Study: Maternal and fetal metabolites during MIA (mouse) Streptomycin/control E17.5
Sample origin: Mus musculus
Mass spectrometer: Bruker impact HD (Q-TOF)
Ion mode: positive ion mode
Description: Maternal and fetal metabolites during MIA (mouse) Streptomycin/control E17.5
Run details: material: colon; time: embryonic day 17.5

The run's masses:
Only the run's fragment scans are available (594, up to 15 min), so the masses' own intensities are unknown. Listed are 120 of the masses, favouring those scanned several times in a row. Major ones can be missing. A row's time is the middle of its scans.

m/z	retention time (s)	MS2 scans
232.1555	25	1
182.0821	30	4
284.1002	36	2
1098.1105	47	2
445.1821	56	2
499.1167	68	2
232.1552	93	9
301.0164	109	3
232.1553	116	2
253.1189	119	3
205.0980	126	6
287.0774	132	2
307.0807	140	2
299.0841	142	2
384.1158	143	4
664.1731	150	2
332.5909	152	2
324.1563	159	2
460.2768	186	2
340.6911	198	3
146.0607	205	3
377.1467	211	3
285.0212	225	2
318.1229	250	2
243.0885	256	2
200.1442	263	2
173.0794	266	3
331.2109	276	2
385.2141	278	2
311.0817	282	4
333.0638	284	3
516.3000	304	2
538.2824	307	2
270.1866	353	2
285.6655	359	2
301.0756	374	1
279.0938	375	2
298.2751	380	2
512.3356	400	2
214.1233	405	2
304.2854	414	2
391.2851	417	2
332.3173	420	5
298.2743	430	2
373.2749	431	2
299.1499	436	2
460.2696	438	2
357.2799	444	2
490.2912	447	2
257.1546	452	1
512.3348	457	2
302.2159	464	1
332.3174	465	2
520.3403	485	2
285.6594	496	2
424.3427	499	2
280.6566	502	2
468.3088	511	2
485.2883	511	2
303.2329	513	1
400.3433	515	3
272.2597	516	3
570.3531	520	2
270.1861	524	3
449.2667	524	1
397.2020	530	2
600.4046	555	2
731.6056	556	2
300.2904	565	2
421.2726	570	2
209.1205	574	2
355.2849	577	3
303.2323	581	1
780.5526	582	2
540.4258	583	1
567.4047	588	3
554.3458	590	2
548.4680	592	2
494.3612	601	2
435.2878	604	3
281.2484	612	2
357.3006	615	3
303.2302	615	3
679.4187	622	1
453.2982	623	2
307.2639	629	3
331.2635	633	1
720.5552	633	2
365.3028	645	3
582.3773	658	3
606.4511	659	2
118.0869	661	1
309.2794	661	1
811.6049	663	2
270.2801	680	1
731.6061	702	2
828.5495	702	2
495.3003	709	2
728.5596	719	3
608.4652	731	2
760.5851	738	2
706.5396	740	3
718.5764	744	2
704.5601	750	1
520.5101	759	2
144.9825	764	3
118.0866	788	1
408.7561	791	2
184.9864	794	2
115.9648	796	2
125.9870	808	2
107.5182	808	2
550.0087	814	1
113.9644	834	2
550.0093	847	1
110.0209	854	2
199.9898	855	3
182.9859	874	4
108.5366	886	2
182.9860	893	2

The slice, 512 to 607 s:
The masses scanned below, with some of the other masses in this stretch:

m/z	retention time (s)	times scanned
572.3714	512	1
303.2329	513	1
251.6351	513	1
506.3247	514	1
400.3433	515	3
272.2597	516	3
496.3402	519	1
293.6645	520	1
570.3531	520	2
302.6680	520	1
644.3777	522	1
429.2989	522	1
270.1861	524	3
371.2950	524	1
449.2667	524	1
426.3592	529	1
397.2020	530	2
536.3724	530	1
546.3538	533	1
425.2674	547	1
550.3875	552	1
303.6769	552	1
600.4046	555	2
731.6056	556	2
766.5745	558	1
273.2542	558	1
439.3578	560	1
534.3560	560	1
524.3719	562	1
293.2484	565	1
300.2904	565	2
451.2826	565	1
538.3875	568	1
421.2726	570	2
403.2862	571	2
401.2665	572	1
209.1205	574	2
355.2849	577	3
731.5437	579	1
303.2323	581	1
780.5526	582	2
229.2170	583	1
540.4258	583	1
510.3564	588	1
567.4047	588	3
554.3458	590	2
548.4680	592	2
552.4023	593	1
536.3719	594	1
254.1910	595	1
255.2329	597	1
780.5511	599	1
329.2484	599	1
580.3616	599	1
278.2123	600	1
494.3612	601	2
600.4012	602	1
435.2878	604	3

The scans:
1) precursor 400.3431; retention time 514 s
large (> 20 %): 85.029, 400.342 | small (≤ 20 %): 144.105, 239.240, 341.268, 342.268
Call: The ion is C23H46NO4+. Likely class: Fatty Acyls. This scan alone may not settle the call.
Peak assignments:
- 85.029: C4H5O2+
- 400.342: precursor

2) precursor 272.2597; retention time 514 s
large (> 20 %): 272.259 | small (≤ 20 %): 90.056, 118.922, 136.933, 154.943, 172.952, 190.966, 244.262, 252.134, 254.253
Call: Best ion formula, uncertain: C16H34NO2+.

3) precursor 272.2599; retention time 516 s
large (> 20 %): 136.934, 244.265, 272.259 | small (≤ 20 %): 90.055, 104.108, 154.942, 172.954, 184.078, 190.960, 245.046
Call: The ion is C16H34NO2+. This scan alone may not settle the call.

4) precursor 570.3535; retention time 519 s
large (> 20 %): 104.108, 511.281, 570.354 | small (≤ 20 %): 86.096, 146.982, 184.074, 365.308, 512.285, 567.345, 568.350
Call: Likely formula C28H54NO7P ([M+Na]+, ion C28H54NNaO7P+). Likely class: Glycerophospholipids.
Peak assignments:
- 86.096: C5H12N+
- 104.108: C5H14NO+
- 146.982: C2H5NaO4P+
- 365.308: C23H41O3+
- 511.281: C25H45NaO7P+ (loss of C3H9N)
- 570.354: precursor

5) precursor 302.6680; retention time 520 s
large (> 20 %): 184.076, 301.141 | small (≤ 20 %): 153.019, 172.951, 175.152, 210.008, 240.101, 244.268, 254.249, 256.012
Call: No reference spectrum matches. Formula: undetermined.

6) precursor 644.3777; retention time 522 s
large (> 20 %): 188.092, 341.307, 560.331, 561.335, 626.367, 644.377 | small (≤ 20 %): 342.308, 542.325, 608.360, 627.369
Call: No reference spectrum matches. Formula: undetermined. Neutral losses: H2O to 626.367.

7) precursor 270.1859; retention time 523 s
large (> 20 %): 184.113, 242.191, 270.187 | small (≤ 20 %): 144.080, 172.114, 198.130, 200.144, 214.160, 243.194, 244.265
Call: Likely formula C18H23NO ([M+H]+, ion C18H24NO+).
Peak assignments:
- 184.113: C13H14N+ (loss of C5H10O)
- 200.144: C14H18N+ (loss of C4H6O)
- 214.160: C15H20N+ (loss of C3H4O)
- 242.191: C17H24N+ (loss of CO)
- 270.187: precursor

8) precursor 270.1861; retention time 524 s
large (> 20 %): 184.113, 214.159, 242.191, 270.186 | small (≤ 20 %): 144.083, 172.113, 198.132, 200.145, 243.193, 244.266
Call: Likely formula C18H23NO ([M+H]+, ion C18H24NO+).
Peak assignments:
- 172.113: C12H14N+ (loss of C6H10O)
- 184.113: C13H14N+ (loss of C5H10O)
- 200.145: C14H18N+ (loss of C4H6O)
- 214.159: C15H20N+ (loss of C3H4O)
- 242.191: C17H24N+ (loss of CO)
- 270.186: precursor

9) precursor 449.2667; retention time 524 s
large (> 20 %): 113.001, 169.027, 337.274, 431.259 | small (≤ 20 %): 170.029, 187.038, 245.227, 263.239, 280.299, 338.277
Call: [M+H]+ of C22H41O7P; a weak lead is CCCCCC=CCC=CCCCCCCCC(=O)OCC(O)COP(=O)(O)OC or something close to it. Likely class: Glycerophospholipids.
Candidates for C22H41O7P [M+H]+, with the chance of each:
- CCCCCC=CCC=CCCCCCCCC(=O)OCC(O)COP(=O)(O)OC, p=0.34
- CCCCCC=CCC=CCCCCCCCC(=O)OC(CO)COP(=O)(O)OC (in silico), p=0.04
- not listed, p=0.62
Peak assignments:
- 113.001: CH6O4P+
- 169.027: C4H10O5P+
- 187.038: C4H12O6P+
- 245.227: C18H29+
- 263.239: C18H31O+
- 337.274: C21H37O3+
- 431.259: C22H40O6P+ (loss of H2O)

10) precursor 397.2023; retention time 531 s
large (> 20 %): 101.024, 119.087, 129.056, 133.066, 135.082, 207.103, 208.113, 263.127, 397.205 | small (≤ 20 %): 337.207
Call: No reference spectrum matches. Formula: undetermined. Small ions: 101.024 C4H5O3+.

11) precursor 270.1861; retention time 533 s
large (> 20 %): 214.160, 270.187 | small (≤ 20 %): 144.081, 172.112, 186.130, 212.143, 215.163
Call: Likely formula C18H23NO ([M+H]+, ion C18H24NO+).
Peak assignments:
- 144.081: C10H10N+
- 172.112: C12H14N+ (loss of C6H10O)
- 212.143: C15H18N+ (loss of C3H6O)
- 214.160: C15H20N+ (loss of C3H4O)
- 270.187: precursor

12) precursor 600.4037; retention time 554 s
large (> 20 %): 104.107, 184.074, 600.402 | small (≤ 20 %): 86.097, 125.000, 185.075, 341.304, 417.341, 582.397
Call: [M+H]+ of LPC 24:4, C32H58NO7P (rule-based lipid annotation).
Peak assignments:
- 86.097: C5H12N+
- 104.107: C5H14NO+
- 125.000: C2H6O4P+
- 184.074: C5H15NO4P+
- 582.397: C32H57NO6P+ (loss of H2O)
- 600.402: precursor

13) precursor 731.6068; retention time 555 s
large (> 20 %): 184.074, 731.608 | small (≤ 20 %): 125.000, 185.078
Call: The ion is C41H84N2O6P+. Likely class: Sphingolipids.
Peak assignments:
- 125.000: C2H6O4P+
- 184.074: C5H15NO4P+
- 731.608: precursor

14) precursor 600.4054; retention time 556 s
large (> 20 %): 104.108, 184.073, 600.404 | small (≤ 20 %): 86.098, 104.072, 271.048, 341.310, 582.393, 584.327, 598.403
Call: lysophosphatidylcholine; LPC 24:4; C32H58NO7P; [M+H]+.
Peak assignments:
- 86.098: C5H12N+
- 104.072: C4H10NO2+
- 104.108: C5H14NO+
- 184.073: C5H15NO4P+
- 341.310: C24H39N+•
- 582.393: C32H57NO6P+ (loss of H2O)
- 600.404: precursor

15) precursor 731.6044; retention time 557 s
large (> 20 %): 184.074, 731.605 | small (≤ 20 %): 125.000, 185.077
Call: The ion is C41H84N2O6P+. Likely class: Sphingolipids.
Peak assignments:
- 125.000: C2H6O4P+
- 184.074: C5H15NO4P+
- 731.605: precursor

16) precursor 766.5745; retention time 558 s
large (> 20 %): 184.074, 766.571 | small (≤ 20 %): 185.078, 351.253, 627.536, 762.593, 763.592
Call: Lipid: PC O-36:5 (C44H80NO7P, [M+H]+). Sum composition; the individual chains are not resolved.
Peak assignments:
- 184.074: C5H15NO4P+
- 351.253: C21H35O4+
- 627.536: C41H71O4+
- 766.571: precursor

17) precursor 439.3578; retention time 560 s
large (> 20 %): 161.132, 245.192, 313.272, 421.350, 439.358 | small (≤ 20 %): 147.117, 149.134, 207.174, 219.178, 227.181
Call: The ion is C30H47O2+.

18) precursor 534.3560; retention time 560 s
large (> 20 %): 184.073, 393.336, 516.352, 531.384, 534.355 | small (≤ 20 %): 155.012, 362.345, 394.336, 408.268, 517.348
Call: Best ion formula, uncertain: C27H53NO7P+.

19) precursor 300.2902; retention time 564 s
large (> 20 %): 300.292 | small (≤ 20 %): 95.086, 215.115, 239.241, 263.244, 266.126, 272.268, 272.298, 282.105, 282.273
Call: Best ion formula, uncertain: C18H38NO2+.

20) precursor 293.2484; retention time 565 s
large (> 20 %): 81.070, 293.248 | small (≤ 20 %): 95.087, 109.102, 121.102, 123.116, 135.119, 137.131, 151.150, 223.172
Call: The ion is C19H33O2+.

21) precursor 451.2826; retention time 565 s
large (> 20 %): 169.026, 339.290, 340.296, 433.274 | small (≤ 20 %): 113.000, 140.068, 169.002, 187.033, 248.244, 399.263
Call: Best ion formula, uncertain: C22H44O7P+.
Peak assignments:
- 113.000: CH6O4P+
- 169.026: C4H10O5P+
- 339.290: C21H39O3+
- 433.274: C22H42O6P+ (loss of H2O)

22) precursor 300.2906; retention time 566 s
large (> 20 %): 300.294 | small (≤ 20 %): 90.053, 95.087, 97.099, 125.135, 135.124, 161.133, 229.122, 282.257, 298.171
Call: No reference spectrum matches. Formula: undetermined.

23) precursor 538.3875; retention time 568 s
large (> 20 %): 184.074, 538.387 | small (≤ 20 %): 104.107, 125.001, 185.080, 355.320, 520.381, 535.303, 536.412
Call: Level 3: LPC 19:0 | C27H56NO7P | [M+H]+.
Peak assignments:
- 104.107: C5H14NO+
- 125.001: C2H6O4P+
- 184.074: C5H15NO4P+
- 538.387: precursor

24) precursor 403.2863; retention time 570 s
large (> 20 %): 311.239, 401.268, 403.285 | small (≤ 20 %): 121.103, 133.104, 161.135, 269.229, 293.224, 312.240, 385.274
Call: Best ion formula, uncertain: C25H39O4+.

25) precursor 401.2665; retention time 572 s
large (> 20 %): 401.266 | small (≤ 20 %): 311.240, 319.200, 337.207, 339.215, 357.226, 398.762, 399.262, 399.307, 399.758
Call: Best ion formula, uncertain: C23H38NaO4+. Another ion of the same compound would help confirm this.

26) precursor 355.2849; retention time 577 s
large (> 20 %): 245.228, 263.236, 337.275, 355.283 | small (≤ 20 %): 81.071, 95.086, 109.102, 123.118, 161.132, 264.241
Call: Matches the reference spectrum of MG 18:2: C21H38O4, ion [M+H]+. Class: monoacylglycerol.
Peak assignments:
- 95.086: C7H11+
- 109.102: C8H13+
- 123.118: C9H15+
- 161.132: C12H17+
- 245.228: C18H29+
- 337.275: C21H37O3+ (loss of H2O)
- 355.283: precursor

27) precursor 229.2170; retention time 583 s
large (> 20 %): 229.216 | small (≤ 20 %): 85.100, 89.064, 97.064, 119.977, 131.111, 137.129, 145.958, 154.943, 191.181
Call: Best ion formula, uncertain: C14H29O2+.

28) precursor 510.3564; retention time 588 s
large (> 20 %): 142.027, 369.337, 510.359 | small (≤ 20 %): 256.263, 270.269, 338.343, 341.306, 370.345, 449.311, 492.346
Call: lysophosphatidylethanolamine; LPE 20:0; C25H52NO7P; [M+H]+.
Peak assignments:
- 142.027: C2H9NO4P+
- 338.343: C22H44NO+
- 341.306: C21H41O3+
- 369.337: C23H45O3+
- 492.346: C25H51NO6P+ (loss of H2O)
- 510.359: precursor

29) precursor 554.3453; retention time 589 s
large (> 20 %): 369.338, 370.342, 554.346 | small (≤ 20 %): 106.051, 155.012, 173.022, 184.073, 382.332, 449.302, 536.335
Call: Lipid LPS 20:0 (C26H52NO9P, [M+H]+); chains and positions are not fixed.
Peak assignments:
- 106.051: C3H8NO3+
- 173.022: C3H10O6P+
- 369.338: C23H45O3+
- 382.332: C23H44NO3+
- 536.335: C26H51NO8P+ (loss of H2O)
- 554.346: precursor

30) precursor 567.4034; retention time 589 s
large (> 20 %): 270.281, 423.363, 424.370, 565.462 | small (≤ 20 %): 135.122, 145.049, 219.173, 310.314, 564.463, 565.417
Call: Best ion formula, uncertain: C36H55O5+. This scan alone may not settle the call.
Peak assignments:
- 423.363: C30H47O+
- 424.370: C30H48O+•

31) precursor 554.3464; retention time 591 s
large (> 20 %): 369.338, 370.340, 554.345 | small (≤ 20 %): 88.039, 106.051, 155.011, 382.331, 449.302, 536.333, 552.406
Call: Lipid LPS 20:0 (C26H52NO9P, [M+H]+); chains and positions are not fixed.
Peak assignments:
- 88.039: C3H6NO2+
- 106.051: C3H8NO3+
- 155.011: C3H8O5P+
- 369.338: C23H45O3+
- 382.331: C23H44NO3+
- 449.302: C23H46O6P+
- 554.345: precursor

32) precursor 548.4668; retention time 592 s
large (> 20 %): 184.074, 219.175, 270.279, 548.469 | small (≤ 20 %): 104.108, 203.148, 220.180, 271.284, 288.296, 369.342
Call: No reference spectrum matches. Formula candidates: C34H62NO4+, score 0.38.

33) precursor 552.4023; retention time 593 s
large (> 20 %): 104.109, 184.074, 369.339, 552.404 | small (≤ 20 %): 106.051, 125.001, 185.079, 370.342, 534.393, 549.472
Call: LPC 20:0, C28H58NO7P, [M+H]+; lysophosphatidylcholine by its class-specific fragments.
Peak assignments:
- 106.051: C3H8NO3+
- 125.001: C2H6O4P+
- 184.074: C5H15NO4P+
- 369.339: C23H45O3+
- 534.393: C28H57NO6P+ (loss of H2O)
- 552.404: precursor

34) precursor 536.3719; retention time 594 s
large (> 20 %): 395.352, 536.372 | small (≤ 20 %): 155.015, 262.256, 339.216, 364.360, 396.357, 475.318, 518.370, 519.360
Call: The ion is C27H55NO7P+. Likely class: Glycerophospholipids.
Peak assignments:
- 364.360: C24H46NO+
- 395.352: C25H47O3+
- 536.372: precursor

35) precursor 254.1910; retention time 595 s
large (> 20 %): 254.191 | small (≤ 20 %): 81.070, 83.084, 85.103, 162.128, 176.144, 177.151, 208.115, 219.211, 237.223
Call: Best ion formula, uncertain: C18H24N+.

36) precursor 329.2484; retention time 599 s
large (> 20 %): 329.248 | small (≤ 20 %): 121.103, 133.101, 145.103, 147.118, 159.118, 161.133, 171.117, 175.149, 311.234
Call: The ion is C22H33O2+. Likely class: Fatty Acyls.
Peak assignments:
- 133.101: C10H13+
- 147.118: C11H15+
- 159.118: C12H15+
- 161.133: C12H17+
- 171.117: C13H15+
- 175.149: C13H19+
- 329.248: precursor

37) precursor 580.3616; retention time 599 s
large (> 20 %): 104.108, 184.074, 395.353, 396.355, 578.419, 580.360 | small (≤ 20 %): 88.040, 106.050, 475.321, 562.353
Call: The ion is C28H55NO9P+. Likely class: Glycerophospholipids.
Peak assignments:
- 88.040: C3H6NO2+
- 104.108: C5H14NO+
- 106.050: C3H8NO3+
- 184.074: C5H15NO4P+
- 395.353: C25H47O3+
- 475.321: C25H48O6P+
- 562.353: C28H53NO8P+ (loss of H2O)
- 580.360: precursor

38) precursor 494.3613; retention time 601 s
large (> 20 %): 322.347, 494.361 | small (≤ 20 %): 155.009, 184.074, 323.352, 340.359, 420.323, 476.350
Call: C25H52NO6P, seen as [M+H]+: LPE O-20:1. Class: ether lysophosphatidylethanolamine.
Peak assignments:
- 322.347: C22H44N+
- 340.359: C22H46NO+
- 420.323: C22H47NO4P+ (loss of C3H6O2)
- 476.350: C25H51NO5P+ (loss of H2O)
- 494.361: precursor

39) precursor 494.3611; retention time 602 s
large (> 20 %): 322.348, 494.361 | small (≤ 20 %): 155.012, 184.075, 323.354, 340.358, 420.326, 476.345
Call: Lipid LPE O-20:1 (C25H52NO6P, [M+H]+), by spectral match. Double-bond position and branching are not determined. Belongs to ether lysophosphatidylethanolamine.
Peak assignments:
- 155.012: C3H8O5P+
- 322.348: C22H44N+
- 340.358: C22H46NO+
- 420.326: C22H47NO4P+ (loss of C3H6O2)
- 494.361: precursor

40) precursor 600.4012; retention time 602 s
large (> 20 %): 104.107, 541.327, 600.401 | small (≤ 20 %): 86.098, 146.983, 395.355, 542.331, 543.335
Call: Likely formula C30H60NO7P ([M+Na]+, ion C30H60NNaO7P+). Likely class: Glycerophospholipids.
Peak assignments:
- 86.098: C5H12N+
- 104.107: C5H14NO+
- 395.355: C25H47O3+
- 541.327: C27H51NaO7P+ (loss of C3H9N)
- 600.401: precursor

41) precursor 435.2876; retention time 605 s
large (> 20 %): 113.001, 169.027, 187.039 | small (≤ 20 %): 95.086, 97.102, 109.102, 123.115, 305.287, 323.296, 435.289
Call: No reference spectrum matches. Formula candidates: C27H40NaO3+, score 0.08. Small ions: 109.102 C8H13+, 97.102 C7H13+, 95.086 C7H11+.

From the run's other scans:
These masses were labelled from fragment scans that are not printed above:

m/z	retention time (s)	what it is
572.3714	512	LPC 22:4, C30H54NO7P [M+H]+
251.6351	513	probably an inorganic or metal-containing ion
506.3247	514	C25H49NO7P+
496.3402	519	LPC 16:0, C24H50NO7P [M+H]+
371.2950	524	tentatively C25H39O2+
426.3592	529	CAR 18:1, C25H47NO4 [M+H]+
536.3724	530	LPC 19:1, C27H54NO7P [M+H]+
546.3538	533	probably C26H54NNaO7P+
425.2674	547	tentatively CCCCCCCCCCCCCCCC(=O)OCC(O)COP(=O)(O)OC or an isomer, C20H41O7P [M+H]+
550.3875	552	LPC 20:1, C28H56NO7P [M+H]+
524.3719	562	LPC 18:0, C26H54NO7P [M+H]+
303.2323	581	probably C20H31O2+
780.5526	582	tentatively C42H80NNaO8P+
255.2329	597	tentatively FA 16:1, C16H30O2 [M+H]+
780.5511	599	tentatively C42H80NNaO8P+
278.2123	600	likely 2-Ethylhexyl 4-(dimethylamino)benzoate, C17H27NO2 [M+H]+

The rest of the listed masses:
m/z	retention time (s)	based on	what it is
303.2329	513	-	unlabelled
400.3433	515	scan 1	probably C23H46NO4+
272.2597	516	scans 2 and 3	tentatively C16H34NO2+
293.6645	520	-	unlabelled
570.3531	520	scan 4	probably C28H54NO7P [M+Na]+
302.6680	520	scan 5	unlabelled
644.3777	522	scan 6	unlabelled
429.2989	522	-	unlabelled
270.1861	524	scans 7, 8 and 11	probably C18H23NO [M+H]+
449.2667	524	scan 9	tentatively CCCCCC=CCC=CCCCCCCCC(=O)OCC(O)COP(=O)(O)OC or an isomer, C22H41O7P [M+H]+
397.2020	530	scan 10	unlabelled
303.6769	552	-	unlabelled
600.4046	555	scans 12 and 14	LPC 24:4, C32H58NO7P [M+H]+
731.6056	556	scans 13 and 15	C41H84N2O6P+
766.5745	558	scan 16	PC O-36:5, C44H80NO7P [M+H]+
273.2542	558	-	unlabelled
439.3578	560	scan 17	probably C30H47O2+
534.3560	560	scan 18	tentatively C27H53NO7P+
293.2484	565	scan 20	probably C19H33O2+
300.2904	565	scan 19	tentatively C18H38NO2+
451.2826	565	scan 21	tentatively C22H44O7P+
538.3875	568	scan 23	LPC 19:0, C27H56NO7P [M+H]+
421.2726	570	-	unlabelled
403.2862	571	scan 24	tentatively C25H39O4+
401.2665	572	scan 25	tentatively C23H38NaO4+
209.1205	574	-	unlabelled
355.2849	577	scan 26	putatively MG 18:2, C21H38O4 [M+H]+
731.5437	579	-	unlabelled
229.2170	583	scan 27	tentatively C14H29O2+
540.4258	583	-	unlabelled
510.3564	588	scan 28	LPE 20:0, C25H52NO7P [M+H]+
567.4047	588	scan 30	tentatively C36H55O5+
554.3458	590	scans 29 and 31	LPS 20:0, C26H52NO9P [M+H]+
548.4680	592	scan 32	unlabelled
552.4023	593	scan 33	LPC 20:0, C28H58NO7P [M+H]+
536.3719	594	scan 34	C27H55NO7P+
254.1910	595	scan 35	tentatively C18H24N+
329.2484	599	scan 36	C22H33O2+
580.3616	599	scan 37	C28H55NO9P+
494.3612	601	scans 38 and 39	putatively LPE O-20:1, C25H52NO6P [M+H]+
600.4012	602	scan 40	probably C30H60NO7P [M+Na]+
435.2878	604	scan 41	unlabelled